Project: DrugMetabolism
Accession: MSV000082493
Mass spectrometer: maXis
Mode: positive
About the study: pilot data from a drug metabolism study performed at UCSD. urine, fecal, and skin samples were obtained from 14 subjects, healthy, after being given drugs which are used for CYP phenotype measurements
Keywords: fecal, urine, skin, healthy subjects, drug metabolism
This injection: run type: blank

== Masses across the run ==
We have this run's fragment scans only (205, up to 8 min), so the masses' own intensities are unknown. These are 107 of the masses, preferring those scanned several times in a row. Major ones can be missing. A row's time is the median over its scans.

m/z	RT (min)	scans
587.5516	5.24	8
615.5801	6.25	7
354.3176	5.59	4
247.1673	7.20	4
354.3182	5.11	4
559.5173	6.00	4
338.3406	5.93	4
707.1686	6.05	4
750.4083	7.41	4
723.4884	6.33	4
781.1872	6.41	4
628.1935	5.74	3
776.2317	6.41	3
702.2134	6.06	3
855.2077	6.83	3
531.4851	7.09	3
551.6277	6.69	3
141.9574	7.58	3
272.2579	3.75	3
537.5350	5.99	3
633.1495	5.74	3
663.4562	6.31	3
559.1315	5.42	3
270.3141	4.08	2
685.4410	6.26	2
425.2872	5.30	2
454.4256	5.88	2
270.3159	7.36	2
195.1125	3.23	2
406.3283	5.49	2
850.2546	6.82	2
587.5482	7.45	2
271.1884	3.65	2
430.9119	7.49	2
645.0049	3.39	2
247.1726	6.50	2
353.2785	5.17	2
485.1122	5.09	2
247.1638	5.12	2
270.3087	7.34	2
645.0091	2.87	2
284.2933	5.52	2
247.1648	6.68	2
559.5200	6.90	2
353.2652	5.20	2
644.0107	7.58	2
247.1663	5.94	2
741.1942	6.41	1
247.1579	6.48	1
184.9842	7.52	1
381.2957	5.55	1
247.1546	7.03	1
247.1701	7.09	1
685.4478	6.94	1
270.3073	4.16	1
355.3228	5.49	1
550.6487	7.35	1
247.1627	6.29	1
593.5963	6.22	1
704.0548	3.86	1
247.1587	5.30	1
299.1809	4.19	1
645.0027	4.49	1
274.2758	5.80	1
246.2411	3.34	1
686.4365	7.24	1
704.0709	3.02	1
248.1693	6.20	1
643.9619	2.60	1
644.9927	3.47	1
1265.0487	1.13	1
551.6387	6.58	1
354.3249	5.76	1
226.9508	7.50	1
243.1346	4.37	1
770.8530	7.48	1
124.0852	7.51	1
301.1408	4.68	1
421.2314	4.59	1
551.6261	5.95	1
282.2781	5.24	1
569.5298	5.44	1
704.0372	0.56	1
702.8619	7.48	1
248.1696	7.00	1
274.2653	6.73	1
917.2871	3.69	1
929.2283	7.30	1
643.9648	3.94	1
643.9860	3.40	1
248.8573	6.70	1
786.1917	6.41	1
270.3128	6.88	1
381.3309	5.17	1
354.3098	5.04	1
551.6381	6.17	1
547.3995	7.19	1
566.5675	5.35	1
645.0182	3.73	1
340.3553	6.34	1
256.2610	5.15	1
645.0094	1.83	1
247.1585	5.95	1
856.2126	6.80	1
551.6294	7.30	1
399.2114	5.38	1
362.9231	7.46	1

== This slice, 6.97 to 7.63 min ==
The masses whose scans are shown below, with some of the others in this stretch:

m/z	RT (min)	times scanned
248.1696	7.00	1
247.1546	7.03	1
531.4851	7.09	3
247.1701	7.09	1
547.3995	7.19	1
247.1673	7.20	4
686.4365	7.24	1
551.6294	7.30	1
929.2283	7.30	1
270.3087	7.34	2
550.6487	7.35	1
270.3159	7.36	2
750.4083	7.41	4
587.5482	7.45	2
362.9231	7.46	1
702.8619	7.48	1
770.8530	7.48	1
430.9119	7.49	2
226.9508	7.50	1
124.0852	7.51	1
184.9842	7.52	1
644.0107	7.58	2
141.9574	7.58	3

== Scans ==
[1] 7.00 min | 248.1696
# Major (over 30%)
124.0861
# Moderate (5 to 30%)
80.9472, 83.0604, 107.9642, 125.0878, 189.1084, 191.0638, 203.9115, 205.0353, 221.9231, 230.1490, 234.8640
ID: Best ion formula, uncertain: C12H19N6+. The selected precursor is its M+1 isotope peak.

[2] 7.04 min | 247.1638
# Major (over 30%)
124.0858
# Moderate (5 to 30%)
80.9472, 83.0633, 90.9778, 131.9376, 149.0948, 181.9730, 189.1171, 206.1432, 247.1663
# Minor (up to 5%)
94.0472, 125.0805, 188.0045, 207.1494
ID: Ion formula C12H19N6+; adduct and structure open. This scan alone may not settle the call.

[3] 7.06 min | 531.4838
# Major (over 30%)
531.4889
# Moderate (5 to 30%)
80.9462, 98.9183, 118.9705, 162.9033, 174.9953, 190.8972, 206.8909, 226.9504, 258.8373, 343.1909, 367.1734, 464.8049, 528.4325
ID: Ion formula C32H64N2NaO2+; adduct and structure open. This ion alone may not settle the call.

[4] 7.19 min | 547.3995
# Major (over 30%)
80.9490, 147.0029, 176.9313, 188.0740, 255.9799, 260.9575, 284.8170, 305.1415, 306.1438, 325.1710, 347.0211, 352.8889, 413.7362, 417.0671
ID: Ion formula C33H55O6+; adduct and structure open. This scan alone may not settle the call. Some main peaks are unassigned, so the spectrum may be mixed.

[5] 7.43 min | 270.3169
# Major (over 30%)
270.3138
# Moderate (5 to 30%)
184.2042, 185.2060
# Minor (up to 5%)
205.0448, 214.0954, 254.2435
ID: Best ion formula, uncertain: C18H40N+.

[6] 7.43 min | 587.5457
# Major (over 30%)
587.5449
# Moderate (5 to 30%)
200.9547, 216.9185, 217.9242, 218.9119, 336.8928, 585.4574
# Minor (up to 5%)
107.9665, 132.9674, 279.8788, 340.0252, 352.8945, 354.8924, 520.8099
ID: Ion formula C36H72N2NaO2+; adduct and structure open. This ion alone may not settle the call.

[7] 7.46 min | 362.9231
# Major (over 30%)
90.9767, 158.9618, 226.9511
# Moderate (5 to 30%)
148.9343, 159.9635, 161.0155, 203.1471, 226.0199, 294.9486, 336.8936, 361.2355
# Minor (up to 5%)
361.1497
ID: Likely salt cluster ion.

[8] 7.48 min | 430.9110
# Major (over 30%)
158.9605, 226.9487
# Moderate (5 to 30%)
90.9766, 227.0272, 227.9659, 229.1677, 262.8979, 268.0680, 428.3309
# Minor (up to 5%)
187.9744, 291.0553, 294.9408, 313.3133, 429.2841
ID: Likely salt cluster ion.

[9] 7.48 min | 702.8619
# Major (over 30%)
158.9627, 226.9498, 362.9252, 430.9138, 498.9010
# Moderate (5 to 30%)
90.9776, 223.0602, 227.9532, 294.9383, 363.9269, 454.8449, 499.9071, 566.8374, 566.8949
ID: Likely salt cluster ion.

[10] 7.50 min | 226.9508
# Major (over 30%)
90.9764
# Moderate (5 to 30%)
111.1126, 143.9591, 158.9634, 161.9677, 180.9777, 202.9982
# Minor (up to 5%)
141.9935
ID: Likely salt cluster ion. This scan alone may not settle the call.

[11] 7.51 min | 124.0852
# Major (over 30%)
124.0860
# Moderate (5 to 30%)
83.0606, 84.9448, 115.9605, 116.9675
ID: Likely inorganic or metal-containing ion. This scan alone may not settle the call.

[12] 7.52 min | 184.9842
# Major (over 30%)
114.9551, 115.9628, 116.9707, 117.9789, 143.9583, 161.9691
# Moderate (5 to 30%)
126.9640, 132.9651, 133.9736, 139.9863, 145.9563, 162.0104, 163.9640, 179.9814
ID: Likely inorganic or metal-containing ion.

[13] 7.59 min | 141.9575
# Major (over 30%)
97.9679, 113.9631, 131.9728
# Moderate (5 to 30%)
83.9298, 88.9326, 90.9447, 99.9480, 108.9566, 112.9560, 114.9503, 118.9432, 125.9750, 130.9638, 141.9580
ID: Likely inorganic or metal-containing ion.

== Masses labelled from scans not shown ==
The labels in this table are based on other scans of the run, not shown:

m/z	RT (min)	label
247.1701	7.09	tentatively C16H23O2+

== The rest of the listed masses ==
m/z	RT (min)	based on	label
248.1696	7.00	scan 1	perhaps an isotope peak of C12H19N6+
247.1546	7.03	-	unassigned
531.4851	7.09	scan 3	probably C32H64N2NaO2+
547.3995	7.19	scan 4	probably C33H55O6+ (the spectrum may be mixed)
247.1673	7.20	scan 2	probably C12H19N6+
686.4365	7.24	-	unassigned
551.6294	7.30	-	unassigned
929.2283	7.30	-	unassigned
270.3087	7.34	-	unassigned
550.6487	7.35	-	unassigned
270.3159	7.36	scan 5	tentatively C18H40N+
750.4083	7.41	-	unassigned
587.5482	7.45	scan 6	probably C36H72N2NaO2+
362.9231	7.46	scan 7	probably a salt cluster ion
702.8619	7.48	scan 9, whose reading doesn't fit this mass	unassigned
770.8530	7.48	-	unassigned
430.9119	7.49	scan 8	probably a salt cluster ion
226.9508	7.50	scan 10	probably a salt cluster ion
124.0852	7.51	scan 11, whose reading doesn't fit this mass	unassigned
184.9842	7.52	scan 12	probably an inorganic or metal-containing ion
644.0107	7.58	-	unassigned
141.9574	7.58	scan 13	probably an inorganic or metal-containing ion